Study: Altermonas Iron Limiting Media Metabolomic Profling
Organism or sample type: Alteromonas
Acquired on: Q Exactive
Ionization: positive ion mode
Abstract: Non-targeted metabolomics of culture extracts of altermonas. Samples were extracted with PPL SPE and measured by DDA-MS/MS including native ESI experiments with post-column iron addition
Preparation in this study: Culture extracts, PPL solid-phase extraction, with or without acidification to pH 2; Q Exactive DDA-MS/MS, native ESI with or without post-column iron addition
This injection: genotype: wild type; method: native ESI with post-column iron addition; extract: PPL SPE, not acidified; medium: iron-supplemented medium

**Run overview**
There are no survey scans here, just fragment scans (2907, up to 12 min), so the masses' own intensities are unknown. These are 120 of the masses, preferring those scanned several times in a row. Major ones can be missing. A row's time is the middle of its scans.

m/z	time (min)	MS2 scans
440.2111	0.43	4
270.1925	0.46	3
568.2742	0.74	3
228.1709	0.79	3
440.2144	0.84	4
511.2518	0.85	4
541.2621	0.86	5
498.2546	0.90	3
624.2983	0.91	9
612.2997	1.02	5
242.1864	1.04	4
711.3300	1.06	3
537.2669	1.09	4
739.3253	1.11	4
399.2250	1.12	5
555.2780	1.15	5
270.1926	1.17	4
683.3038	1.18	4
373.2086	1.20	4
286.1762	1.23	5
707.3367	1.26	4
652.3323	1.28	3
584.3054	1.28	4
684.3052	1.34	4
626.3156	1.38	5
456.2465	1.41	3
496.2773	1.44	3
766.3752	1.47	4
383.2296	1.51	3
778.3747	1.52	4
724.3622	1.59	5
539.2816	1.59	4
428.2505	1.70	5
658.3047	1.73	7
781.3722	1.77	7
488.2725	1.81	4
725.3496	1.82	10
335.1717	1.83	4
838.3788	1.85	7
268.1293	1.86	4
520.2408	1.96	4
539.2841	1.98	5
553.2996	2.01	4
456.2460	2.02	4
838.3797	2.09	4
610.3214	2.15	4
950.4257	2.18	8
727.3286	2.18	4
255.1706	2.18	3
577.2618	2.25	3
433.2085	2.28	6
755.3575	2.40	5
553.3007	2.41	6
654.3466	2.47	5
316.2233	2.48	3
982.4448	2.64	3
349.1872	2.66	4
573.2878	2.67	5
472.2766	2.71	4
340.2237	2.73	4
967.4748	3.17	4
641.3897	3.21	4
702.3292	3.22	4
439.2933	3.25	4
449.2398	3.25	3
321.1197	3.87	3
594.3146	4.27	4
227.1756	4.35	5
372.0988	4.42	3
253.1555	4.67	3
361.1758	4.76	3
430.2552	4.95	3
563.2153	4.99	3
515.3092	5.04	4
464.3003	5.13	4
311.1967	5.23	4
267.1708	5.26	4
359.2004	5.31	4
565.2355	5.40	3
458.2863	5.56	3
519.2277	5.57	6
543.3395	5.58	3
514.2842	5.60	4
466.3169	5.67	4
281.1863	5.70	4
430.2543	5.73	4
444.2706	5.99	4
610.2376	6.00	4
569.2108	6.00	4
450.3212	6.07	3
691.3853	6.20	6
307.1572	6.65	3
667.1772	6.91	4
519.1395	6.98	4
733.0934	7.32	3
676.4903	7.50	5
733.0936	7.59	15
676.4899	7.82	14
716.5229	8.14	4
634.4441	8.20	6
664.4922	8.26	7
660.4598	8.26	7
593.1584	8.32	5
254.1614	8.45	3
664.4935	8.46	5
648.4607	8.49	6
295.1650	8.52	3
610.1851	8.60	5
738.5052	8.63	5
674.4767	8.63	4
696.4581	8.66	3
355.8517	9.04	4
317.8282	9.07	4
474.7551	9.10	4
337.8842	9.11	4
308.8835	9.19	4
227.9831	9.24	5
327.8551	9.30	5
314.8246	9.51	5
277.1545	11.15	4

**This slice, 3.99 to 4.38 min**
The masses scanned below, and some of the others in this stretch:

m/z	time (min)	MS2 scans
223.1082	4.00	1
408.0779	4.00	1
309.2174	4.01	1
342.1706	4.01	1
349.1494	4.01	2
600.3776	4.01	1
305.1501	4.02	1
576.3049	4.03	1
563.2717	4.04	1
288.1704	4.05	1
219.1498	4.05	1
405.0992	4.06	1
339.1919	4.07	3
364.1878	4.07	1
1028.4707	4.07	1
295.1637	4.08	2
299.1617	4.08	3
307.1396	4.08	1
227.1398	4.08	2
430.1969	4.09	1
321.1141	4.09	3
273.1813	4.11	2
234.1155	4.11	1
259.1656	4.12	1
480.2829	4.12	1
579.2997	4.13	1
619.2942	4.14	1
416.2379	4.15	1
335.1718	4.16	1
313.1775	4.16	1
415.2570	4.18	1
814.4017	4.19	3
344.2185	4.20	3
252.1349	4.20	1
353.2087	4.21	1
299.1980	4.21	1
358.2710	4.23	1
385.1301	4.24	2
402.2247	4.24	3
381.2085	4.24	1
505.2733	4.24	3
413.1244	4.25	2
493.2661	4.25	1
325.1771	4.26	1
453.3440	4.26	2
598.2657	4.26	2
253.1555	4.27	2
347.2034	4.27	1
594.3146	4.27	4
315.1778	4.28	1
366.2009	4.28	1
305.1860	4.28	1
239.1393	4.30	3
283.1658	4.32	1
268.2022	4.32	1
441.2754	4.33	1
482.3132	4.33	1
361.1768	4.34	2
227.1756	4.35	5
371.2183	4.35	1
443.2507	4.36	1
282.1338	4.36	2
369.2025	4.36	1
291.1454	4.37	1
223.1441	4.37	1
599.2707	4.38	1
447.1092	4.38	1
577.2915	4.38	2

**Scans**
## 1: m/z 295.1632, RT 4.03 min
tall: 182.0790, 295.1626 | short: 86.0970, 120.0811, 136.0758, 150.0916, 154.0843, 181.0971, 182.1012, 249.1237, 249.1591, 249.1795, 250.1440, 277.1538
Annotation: Ion C13H24N2NaO4+, likely [M+Na]+ of C13H24N2O4; structure open. (p = 0.76). Class: Carboxylic acids and derivatives.
Peak formulas, by exact mass: 86.0970 C5H12N+ | 120.0811 C8H10N+ | 136.0758 C8H10NO+ | 150.0916 C9H12NO+ | 154.0843 C6H13NNaO2+ | 181.0971 C9H13N2O2+ | 182.0790 C7H13NNaO3+ | 277.1538 C13H22N2NaO3+ (loss of H2O) | 295.1626 precursor

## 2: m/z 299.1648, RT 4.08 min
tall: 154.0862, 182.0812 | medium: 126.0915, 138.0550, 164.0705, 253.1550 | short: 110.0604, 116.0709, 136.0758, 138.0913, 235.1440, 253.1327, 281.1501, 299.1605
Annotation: Small ions: 136.0758 C8H10NO+, 126.0915 C7H12NO+. Formula: undetermined. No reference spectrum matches.

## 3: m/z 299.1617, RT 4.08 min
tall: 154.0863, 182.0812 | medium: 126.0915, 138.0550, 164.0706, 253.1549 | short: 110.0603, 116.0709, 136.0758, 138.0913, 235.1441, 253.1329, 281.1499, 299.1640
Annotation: Ion formula probably C14H23N2O5+. This scan alone may not settle the call. (p = 0.82).
Peak formulas, by exact mass: 126.0915 C7H12NO+ | 136.0758 C8H10NO+ | 138.0550 C7H8NO2+ | 138.0913 C8H12NO+ | 154.0863 C8H12NO2+ | 164.0706 C9H10NO2+ | 182.0812 C9H12NO3+ | 235.1441 C13H19N2O2+ (loss of CH2O2 + H2O) | 253.1549 C13H21N2O3+ (loss of CH2O2) | 281.1499 C14H21N2O4+ (loss of H2O)

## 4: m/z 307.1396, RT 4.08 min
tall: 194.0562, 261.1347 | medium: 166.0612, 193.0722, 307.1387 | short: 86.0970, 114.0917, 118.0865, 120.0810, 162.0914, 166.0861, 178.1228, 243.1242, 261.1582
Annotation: Ion C14H19N4O4+, likely [M+H]+ of C14H18N4O4; structure open. (p = 0.96). Class: Carboxylic acids and derivatives.
Peak formulas, by exact mass: 120.0810 C8H10N+ | 166.0612 C7H8N3O2+ | 193.0722 C8H9N4O2+ | 194.0562 C8H8N3O3+ | 243.1242 C13H15N4O+ (loss of CH2O2 + H2O) | 261.1347 C13H17N4O2+ (loss of CH2O2) | 307.1387 precursor
Structure candidates for C14H18N4O4 [M+H]+, most likely first: CCC(C)C(NC(=O)c1cc(C)c2c(=O)[nH][nH]c2n1)C(=O)O (in silico): 14% | none of these: 86%

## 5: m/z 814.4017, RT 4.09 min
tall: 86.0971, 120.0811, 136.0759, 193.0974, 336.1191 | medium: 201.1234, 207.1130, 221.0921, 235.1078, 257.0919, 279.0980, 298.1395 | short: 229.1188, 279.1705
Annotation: Ion C39H56N7O12+, likely [M+H]+ of C39H55N7O12; structure open. (p = 0.93). Class: Carboxylic acids and derivatives.
Peak formulas, by exact mass: 86.0971 C5H12N+ | 120.0811 C8H10N+ | 136.0759 C8H10NO+ | 193.0974 C10H13N2O2+ | 201.1234 C9H17N2O3+ | 207.1130 C11H15N2O2+ | 221.0921 C11H13N2O3+ | 235.1078 C12H15N2O3+ | 257.0919 C14H13N2O3+ | 279.1705 C15H23N2O3+ | 298.1395 C13H20N3O5+

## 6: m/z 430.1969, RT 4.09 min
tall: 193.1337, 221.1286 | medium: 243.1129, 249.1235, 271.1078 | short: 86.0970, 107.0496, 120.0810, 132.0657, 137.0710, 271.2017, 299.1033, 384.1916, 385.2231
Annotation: Ion C22H28N3O6+, likely [M+H]+ of C22H27N3O6; structure open. (p = 0.75).
Peak formulas, by exact mass: 86.0970 C5H12N+ | 107.0496 C7H7O+ | 120.0810 C8H10N+ | 132.0657 C5H10NO3+ | 137.0710 C7H9N2O+ | 193.1337 C11H17N2O+ | 221.1286 C12H17N2O2+ | 243.1129 C14H15N2O2+ | 249.1235 C13H17N2O3+ | 271.1078 C15H15N2O3+ | 299.1033 C16H15N2O4+ | 384.1916 C21H26N3O4+ (loss of CH2O2)

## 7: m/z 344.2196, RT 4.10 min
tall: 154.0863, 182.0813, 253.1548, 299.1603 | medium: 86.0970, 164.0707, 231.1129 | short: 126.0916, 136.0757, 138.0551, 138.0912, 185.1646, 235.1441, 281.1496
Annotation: Ion formula probably C16H30N3O5+. This scan alone may not settle the call. (p = 0.75).
Peak formulas, by exact mass: 86.0970 C5H12N+ | 126.0916 C7H12NO+ | 136.0757 C8H10NO+ | 138.0551 C7H8NO2+ | 138.0912 C8H12NO+ | 154.0863 C8H12NO2+ | 164.0707 C9H10NO2+ | 182.0813 C9H12NO3+ | 185.1646 C10H21N2O+ | 231.1129 C13H15N2O2+ | 235.1441 C13H19N2O2+ | 253.1548 C13H21N2O3+ (loss of C3H9NO2) | 281.1496 C14H21N2O4+ | 299.1603 C14H23N2O5+ (loss of C2H7N)

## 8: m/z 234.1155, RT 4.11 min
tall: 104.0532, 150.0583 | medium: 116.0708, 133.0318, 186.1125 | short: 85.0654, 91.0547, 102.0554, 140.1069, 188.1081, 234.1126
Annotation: Ion C10H20NO3S+, likely [M+H]+ of C10H19NO3S; structure open. (p = 0.99). Class: Carboxylic acids and derivatives.
Peak formulas, by exact mass: 85.0654 C5H9O+ | 91.0547 C7H7+ | 104.0532 C4H10NS+ | 116.0708 C5H10NO2+ | 133.0318 C5H9O2S+ | 140.1069 C8H14NO+ (loss of C2H6O2S) | 150.0583 C5H12NO2S+ (loss of C5H8O) | 186.1125 C9H16NO3+ (loss of CH4S)

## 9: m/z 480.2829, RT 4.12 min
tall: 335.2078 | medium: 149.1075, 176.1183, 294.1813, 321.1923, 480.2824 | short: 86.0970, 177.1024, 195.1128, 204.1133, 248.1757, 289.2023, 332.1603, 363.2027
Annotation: Ion formula probably C23H38N5O6+. (p = 0.56).
Peak formulas, by exact mass: 86.0970 C5H12N+ | 149.1075 C9H13N2+ | 176.1183 C10H14N3+ | 177.1024 C10H13N2O+ | 195.1128 C10H15N2O2+ | 204.1133 C11H14N3O+ | 248.1757 C14H22N3O+ | 294.1813 C15H24N3O3+ | 321.1923 C16H25N4O3+ | 332.1603 C17H22N3O4+ | 335.2078 C17H27N4O3+ | 480.2824 precursor

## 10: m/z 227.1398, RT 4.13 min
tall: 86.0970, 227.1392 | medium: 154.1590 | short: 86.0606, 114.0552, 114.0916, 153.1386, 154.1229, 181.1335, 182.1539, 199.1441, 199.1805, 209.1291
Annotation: Ion C11H19N2O3+, likely [M+H]+ of C11H18N2O3; structure open. (p = 0.86). Class: Carboxylic acids and derivatives.
Peak formulas, by exact mass: 86.0606 C4H8NO+ | 86.0970 C5H12N+ | 114.0552 C5H8NO2+ | 114.0916 C6H12NO+ | 153.1386 C9H17N2+ (loss of C2H2O3) | 181.1335 C10H17N2O+ (loss of CH2O2) | 199.1441 C10H19N2O2+ (loss of CO) | 227.1392 precursor
Structure candidates for C11H18N2O3 [M+H]+, most likely first: cyclo(L-Leu-L-4-Hyp), CC(C)CC1NC(=O)C2CC(O)CN2C1=O: 15% | CC(C)CC1NC(=O)C2C(O)CCN2C1=O: 11% | CCC(C)C1NC(=O)C2CC(O)CN2C1=O: 6% | CCC(C)C1NC(=O)C2C(O)CCN2C1=O: 4% | CC(C)CC1N=C(O)C2CCC(O)N2C1=O: 3% | none of these: 61%

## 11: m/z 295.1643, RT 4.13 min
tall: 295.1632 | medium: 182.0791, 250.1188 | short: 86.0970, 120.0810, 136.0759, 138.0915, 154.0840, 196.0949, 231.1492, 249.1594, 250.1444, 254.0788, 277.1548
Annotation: Ion C13H24N2NaO4+, likely [M+Na]+ of C13H24N2O4; structure open. (p = 0.86). Class: Carboxylic acids and derivatives.
Peak formulas, by exact mass: 86.0970 C5H12N+ | 120.0810 C8H10N+ | 136.0759 C8H10NO+ | 138.0915 C8H12NO+ | 154.0840 C6H13NNaO2+ | 182.0791 C7H13NNaO3+ | 196.0949 C8H15NNaO3+ (loss of C5H9NO) | 295.1632 precursor

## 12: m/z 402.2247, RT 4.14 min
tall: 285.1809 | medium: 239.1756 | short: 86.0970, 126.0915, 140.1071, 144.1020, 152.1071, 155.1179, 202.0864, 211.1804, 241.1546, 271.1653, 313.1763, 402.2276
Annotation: Small ions: 152.1071 C9H14NO+, 144.1020 C7H14NO2+, 86.0970 C5H12N+. Ranked ion formulas (unconfirmed): C18H32N3O7+, score 0.12. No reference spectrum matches.

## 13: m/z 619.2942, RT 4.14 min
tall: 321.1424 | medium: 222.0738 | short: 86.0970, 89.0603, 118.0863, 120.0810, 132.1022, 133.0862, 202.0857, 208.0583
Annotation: Small ions: 132.1022 C6H14NO2+, 86.0970 C5H12N+. Formula: undetermined. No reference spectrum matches.

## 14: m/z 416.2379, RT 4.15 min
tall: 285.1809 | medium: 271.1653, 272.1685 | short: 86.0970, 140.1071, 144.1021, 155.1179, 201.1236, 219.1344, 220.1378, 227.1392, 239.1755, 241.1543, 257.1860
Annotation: Ion C19H34N3O7+, likely [M+H]+ of C19H33N3O7; structure open. (p = 0.76).
Peak formulas, by exact mass: 86.0970 C5H12N+ | 140.1071 C8H14NO+ | 144.1021 C7H14NO2+ | 155.1179 C8H15N2O+ | 201.1236 C9H17N2O3+ | 219.1344 C9H19N2O4+ | 227.1392 C11H19N2O3+ | 239.1755 C13H23N2O2+ | 241.1543 C12H21N2O3+ | 257.1860 C13H25N2O3+ | 271.1653 C13H23N2O4+ | 285.1809 C14H25N2O4+

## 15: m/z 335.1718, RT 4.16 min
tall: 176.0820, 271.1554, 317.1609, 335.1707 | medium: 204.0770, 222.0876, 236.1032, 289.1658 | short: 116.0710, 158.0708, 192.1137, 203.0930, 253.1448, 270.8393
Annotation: Formula only (level 4): C16H22N4O4, [M+H]+.
Peak formulas, by exact mass: 116.0710 C5H10NO2+ | 158.0708 C9H8N3+ | 176.0820 C9H10N3O+ | 192.1137 C10H14N3O+ | 203.0930 C10H11N4O+ | 204.0770 C10H10N3O2+ | 222.0876 C10H12N3O3+ | 236.1032 C11H14N3O3+ (loss of C5H9NO) | 271.1554 C15H19N4O+ (loss of CH2O2 + H2O) | 289.1658 C15H21N4O2+ (loss of CH2O2) | 317.1609 C16H21N4O3+ (loss of H2O) | 335.1707 precursor

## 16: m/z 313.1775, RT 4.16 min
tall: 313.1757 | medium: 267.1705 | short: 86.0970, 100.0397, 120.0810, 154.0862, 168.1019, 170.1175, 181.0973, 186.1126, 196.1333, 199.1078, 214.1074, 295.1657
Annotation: Ion formula probably C15H25N2O5+. (p = 0.59).
Peak formulas, by exact mass: 86.0970 C5H12N+ | 100.0397 C4H6NO2+ | 120.0810 C8H10N+ | 154.0862 C8H12NO2+ | 168.1019 C9H14NO2+ | 170.1175 C9H16NO2+ | 181.0973 C9H13N2O2+ | 186.1126 C9H16NO3+ | 196.1333 C11H18NO2+ | 199.1078 C9H15N2O3+ | 214.1074 C10H16NO4+ (loss of C5H9NO) | 267.1705 C14H23N2O3+ (loss of CH2O2) | 295.1657 C15H23N2O4+ (loss of H2O) | 313.1757 precursor

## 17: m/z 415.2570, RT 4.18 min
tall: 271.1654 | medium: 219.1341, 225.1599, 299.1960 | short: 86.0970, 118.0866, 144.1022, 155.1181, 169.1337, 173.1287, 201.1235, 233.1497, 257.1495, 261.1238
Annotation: Small ions: 173.1287 C8H17N2O2+, 169.1337 C9H17N2O+, 155.1181 C8H15N2O+, 144.1022 C7H14NO2+, 118.0866 C5H12NO2+, 86.0970 C5H12N+. Formula: undetermined. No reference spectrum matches.

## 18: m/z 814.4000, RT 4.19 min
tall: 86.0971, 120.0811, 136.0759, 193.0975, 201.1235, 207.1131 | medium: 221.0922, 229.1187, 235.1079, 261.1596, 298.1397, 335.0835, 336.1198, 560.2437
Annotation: Ion C39H56N7O12+, likely [M+H]+ of C39H55N7O12; structure open. (p = 0.92). Class: Carboxylic acids and derivatives.
Peak formulas, by exact mass: 86.0971 C5H12N+ | 120.0811 C8H10N+ | 136.0759 C8H10NO+ | 193.0975 C10H13N2O2+ | 201.1235 C9H17N2O3+ | 207.1131 C11H15N2O2+ | 221.0922 C11H13N2O3+ | 235.1079 C12H15N2O3+ | 261.1596 C15H21N2O2+ | 298.1397 C13H20N3O5+

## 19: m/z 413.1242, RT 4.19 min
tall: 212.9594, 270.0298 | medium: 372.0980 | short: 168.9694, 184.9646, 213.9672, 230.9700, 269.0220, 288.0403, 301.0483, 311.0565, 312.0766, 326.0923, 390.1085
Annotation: Formula: undetermined. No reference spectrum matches.

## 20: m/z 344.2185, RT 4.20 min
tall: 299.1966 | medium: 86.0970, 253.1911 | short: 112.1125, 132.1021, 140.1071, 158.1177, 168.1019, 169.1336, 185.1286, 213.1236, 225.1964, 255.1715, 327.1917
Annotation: Ion C16H30N3O5+, likely [M+H]+ of C16H29N3O5; structure open. (p = 0.80). Class: Carboxylic acids and derivatives. This scan alone may not settle the call.
Peak formulas, by exact mass: 86.0970 C5H12N+ | 132.1021 C6H14NO2+ | 140.1071 C8H14NO+ | 158.1177 C8H16NO2+ | 169.1336 C9H17N2O+ | 185.1286 C9H17N2O2+ | 213.1236 C10H17N2O3+ | 253.1911 C14H25N2O2+ (loss of C2H5NO3) | 299.1966 C15H27N2O4+ (loss of CH3NO) | 327.1917 C16H27N2O5+ (loss of NH3)

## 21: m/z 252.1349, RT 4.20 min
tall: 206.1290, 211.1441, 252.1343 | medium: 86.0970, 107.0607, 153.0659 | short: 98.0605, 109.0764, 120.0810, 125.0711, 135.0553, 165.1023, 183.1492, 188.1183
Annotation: Ion formula probably C12H18N3O3+. (p = 0.63).
Peak formulas, by exact mass: 86.0970 C5H12N+ | 98.0605 C5H8NO+ | 107.0607 C6H7N2+ | 109.0764 C6H9N2+ | 125.0711 C6H9N2O+ | 135.0553 C7H7N2O+ | 153.0659 C7H9N2O2+ (loss of C5H9NO) | 188.1183 C11H14N3+ (loss of CH2O2 + H2O) | 206.1290 C11H16N3O+ (loss of CH2O2) | 252.1343 precursor

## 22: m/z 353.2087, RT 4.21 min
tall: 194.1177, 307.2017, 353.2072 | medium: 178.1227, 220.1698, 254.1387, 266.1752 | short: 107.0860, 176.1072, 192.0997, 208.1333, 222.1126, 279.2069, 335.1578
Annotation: Ion C18H29N2O5+, likely [M+H]+ of C18H28N2O5; structure open. (p = 0.93). Class: Carboxylic acids and derivatives.
Peak formulas, by exact mass: 107.0860 C8H11+ | 176.1072 C11H14NO+ | 178.1227 C11H16NO+ | 194.1177 C11H16NO2+ | 208.1333 C12H18NO2+ | 220.1698 C14H22NO+ | 222.1126 C12H16NO3+ | 254.1387 C13H20NO4+ (loss of C5H9NO) | 266.1752 C15H24NO3+ (loss of C3H5NO2) | 279.2069 C16H27N2O2+ (loss of C2H2O3) | 307.2017 C17H27N2O3+ (loss of CH2O2) | 353.2072 precursor

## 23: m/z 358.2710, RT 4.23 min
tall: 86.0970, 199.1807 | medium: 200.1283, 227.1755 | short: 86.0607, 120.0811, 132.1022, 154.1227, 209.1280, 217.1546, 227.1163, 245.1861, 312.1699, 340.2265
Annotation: Ion C18H36N3O4+, likely [M+H]+ of C18H35N3O4; structure open. (p = 0.94).
Peak formulas, by exact mass: 86.0607 C4H8NO+ | 86.0970 C5H12N+ | 120.0811 C8H10N+ | 132.1022 C6H14NO2+ | 154.1227 C9H16NO+ | 199.1807 C11H23N2O+ | 200.1283 C10H18NO3+ | 217.1546 C10H21N2O3+ | 227.1755 C12H23N2O2+ | 245.1861 C12H25N2O3+
Structure candidates for C18H35N3O4 [M+H]+, most likely first: Leu-leu-leu, CC(C)CC(N)C(=O)NC(CC(C)C)C(=O)NC(CC(C)C)C(=O)O: 15% | Ile-Ile-Ile, CCC(C)C(N)C(=O)NC(C(=O)NC(C(=O)O)C(C)CC)C(C)CC: 4% | none of these: 81%

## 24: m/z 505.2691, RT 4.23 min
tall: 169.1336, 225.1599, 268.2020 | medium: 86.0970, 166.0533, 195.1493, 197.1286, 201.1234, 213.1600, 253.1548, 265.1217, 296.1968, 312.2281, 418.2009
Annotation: Small ions: 86.0970 C5H12N+. Often a marker: 86.0970 (leucine or isoleucine immonium); isomers are possible. Ranked ion formulas (unconfirmed): C22H41N4O7S+, score 0.12. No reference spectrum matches.

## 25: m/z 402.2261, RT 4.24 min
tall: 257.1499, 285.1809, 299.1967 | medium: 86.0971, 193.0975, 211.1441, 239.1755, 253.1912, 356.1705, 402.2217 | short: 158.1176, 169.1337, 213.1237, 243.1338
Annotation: Small ions: 169.1337 C9H17N2O+, 86.0971 C5H12N+. Often a marker: 86.0971 (leucine or isoleucine immonium); isomers are possible. Formula: undetermined. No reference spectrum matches.

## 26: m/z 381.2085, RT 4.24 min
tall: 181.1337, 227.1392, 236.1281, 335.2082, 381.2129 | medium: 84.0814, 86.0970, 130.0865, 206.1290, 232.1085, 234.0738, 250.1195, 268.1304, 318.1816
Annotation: Small ions: 130.0865 C6H12NO2+, 86.0970 C5H12N+, 84.0814 C5H10N+. Often a marker: 86.0970 (leucine or isoleucine immonium), 84.0814 (lysine or pipecolate immonium); isomers are possible. Formula: undetermined. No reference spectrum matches.

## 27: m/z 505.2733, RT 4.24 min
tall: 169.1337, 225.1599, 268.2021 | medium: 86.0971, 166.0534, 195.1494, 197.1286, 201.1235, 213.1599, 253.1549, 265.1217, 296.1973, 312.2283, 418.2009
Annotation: Small ions: 169.1337 C9H17N2O+, 86.0971 C5H12N+. Often a marker: 86.0971 (leucine or isoleucine immonium); isomers are possible. Formula: undetermined. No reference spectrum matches.

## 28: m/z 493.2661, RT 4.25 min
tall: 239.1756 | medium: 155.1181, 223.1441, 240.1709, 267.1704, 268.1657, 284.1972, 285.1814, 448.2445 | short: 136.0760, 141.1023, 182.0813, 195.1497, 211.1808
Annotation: Ion C24H37N4O7+, likely [M+H]+ of C24H36N4O7; structure open. (p = 0.77).
Peak formulas, by exact mass: 136.0760 C8H10NO+ | 141.1023 C7H13N2O+ | 155.1181 C8H15N2O+ | 182.0813 C9H12NO3+ | 195.1497 C11H19N2O+ | 211.1808 C12H23N2O+ | 223.1441 C12H19N2O2+ | 239.1756 C13H23N2O2+ | 240.1709 C12H22N3O2+ | 267.1704 C14H23N2O3+ | 268.1657 C13H22N3O3+ | 284.1972 C14H26N3O3+ | 285.1814 C14H25N2O4+ | 448.2445 C23H34N3O6+ (loss of CH3NO)

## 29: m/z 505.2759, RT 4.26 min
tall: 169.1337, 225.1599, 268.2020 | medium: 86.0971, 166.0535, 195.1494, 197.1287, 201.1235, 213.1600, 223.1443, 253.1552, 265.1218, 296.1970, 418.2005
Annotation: Small ions: 169.1337 C9H17N2O+, 86.0971 C5H12N+. Often a marker: 86.0971 (leucine or isoleucine immonium); isomers are possible. Formula: undetermined. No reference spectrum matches.

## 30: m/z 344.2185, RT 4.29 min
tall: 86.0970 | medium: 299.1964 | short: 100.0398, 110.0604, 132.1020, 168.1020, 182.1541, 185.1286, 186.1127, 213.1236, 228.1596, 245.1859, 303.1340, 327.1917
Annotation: Ion C16H30N3O5+, likely [M+H]+ of C16H29N3O5; structure open. (p = 0.85). Class: Carboxylic acids and derivatives.
Peak formulas, by exact mass: 86.0970 C5H12N+ | 100.0398 C4H6NO2+ | 132.1020 C6H14NO2+ | 168.1020 C9H14NO2+ | 185.1286 C9H17N2O2+ | 213.1236 C10H17N2O3+ | 245.1859 C12H25N2O3+ (loss of C4H5NO2) | 299.1964 C15H27N2O4+ (loss of CH3NO) | 327.1917 C16H27N2O5+ (loss of NH3)

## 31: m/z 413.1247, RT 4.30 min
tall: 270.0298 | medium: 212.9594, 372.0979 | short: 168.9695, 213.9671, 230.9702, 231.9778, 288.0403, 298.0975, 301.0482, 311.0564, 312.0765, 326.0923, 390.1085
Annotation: Formula: undetermined. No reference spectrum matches.

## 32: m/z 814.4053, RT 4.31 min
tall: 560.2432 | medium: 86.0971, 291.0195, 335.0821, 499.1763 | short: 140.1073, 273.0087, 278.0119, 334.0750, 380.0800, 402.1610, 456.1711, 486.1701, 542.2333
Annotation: Small ions: 140.1073 C8H14NO+, 86.0971 C5H12N+. Often a marker: 86.0971 (leucine or isoleucine immonium); isomers are possible. Formula: undetermined. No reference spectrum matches.

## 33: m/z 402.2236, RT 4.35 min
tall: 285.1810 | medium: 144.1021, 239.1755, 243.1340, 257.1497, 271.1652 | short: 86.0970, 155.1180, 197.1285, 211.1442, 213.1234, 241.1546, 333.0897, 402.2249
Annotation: Ranked ion formulas (unconfirmed): C18H32N3O7+, score 0.77. The first would be C18H31N3O7 as [M+H]+. Assuming C18H32N3O7+: fragment formulas: 285.1810 C14H25N2O4+, 271.1652 C13H23N2O4+, 257.1497 C12H21N2O4+, 243.1340 C11H19N2O4+, 241.1546 C12H21N2O3+, 239.1755 C13H23N2O2+, 213.1234 C10H17N2O3+, 211.1442 C11H19N2O2+, 197.1285 C10H17N2O2+, 155.1180 C8H15N2O+, 144.1021 C7H14NO2+, 86.0970 C5H12N+. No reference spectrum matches.

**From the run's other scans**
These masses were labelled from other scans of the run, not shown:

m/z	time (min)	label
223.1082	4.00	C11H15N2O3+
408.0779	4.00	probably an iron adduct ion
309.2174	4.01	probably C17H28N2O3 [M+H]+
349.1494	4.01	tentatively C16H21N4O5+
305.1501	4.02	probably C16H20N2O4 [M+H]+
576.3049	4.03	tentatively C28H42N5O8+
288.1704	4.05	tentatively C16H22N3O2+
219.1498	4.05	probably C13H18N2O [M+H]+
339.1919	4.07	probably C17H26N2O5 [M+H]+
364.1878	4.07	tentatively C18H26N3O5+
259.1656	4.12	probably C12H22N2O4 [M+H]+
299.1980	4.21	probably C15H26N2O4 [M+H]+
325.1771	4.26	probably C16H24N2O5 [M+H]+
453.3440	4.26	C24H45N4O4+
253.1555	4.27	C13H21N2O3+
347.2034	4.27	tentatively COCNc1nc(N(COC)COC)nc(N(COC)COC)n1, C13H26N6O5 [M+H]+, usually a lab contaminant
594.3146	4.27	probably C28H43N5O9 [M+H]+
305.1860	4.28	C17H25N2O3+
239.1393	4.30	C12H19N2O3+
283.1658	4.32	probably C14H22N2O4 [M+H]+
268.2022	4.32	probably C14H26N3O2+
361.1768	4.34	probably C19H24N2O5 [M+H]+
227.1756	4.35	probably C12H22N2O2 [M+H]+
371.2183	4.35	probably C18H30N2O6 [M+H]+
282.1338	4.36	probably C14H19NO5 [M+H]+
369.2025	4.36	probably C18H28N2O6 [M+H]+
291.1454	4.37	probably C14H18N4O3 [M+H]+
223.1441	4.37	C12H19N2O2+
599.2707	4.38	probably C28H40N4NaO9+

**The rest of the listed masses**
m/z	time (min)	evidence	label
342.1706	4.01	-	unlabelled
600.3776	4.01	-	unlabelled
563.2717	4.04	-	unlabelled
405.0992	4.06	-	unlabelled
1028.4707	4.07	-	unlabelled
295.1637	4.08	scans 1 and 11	probably C13H24N2O4 [M+Na]+
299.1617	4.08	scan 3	tentatively C14H23N2O5+
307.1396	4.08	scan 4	probably C14H18N4O4 [M+H]+
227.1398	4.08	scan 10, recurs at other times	probably C11H18N2O3 [M+H]+ (perhaps background, or a peak's tail)
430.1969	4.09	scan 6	probably C22H27N3O6 [M+H]+
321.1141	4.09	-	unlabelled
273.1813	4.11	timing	probably [M+H]+ of the molecule that gives 295.1637 (C13H24N2O4)
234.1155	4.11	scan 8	probably C10H19NO3S [M+H]+
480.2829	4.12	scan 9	tentatively C23H38N5O6+
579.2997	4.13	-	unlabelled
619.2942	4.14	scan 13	unlabelled
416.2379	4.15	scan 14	probably C19H33N3O7 [M+H]+
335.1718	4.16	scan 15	probably C16H22N4O4 [M+H]+
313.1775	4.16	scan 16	tentatively C15H25N2O5+
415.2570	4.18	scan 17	unlabelled
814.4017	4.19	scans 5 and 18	probably C39H55N7O12 [M+H]+
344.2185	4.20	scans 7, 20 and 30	probably C16H29N3O5 [M+H]+
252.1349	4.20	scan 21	tentatively C12H18N3O3+
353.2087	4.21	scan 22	probably C18H28N2O5 [M+H]+
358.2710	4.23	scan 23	probably C18H35N3O4 [M+H]+
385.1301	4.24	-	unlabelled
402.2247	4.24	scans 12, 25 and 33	unlabelled
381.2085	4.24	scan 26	unlabelled
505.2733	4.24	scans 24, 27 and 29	unlabelled
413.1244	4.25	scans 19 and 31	unlabelled
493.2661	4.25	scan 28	probably C24H36N4O7 [M+H]+
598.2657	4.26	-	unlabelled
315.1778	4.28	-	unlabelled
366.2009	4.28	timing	probably [M+Na]+ of the molecule that gives 344.2185 (C16H29N3O5)
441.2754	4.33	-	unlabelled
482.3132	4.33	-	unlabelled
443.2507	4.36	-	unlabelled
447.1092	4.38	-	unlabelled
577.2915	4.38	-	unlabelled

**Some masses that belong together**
- At 4.08 min, 2 masses probably come from one molecule, C13H24N2O4: 295.1637 [M+Na]+ and 273.1813 [M+H]+.
- At 4.20 min, 2 masses probably come from one molecule, C16H29N3O5: 344.2185 [M+H]+ and 366.2009 [M+Na]+.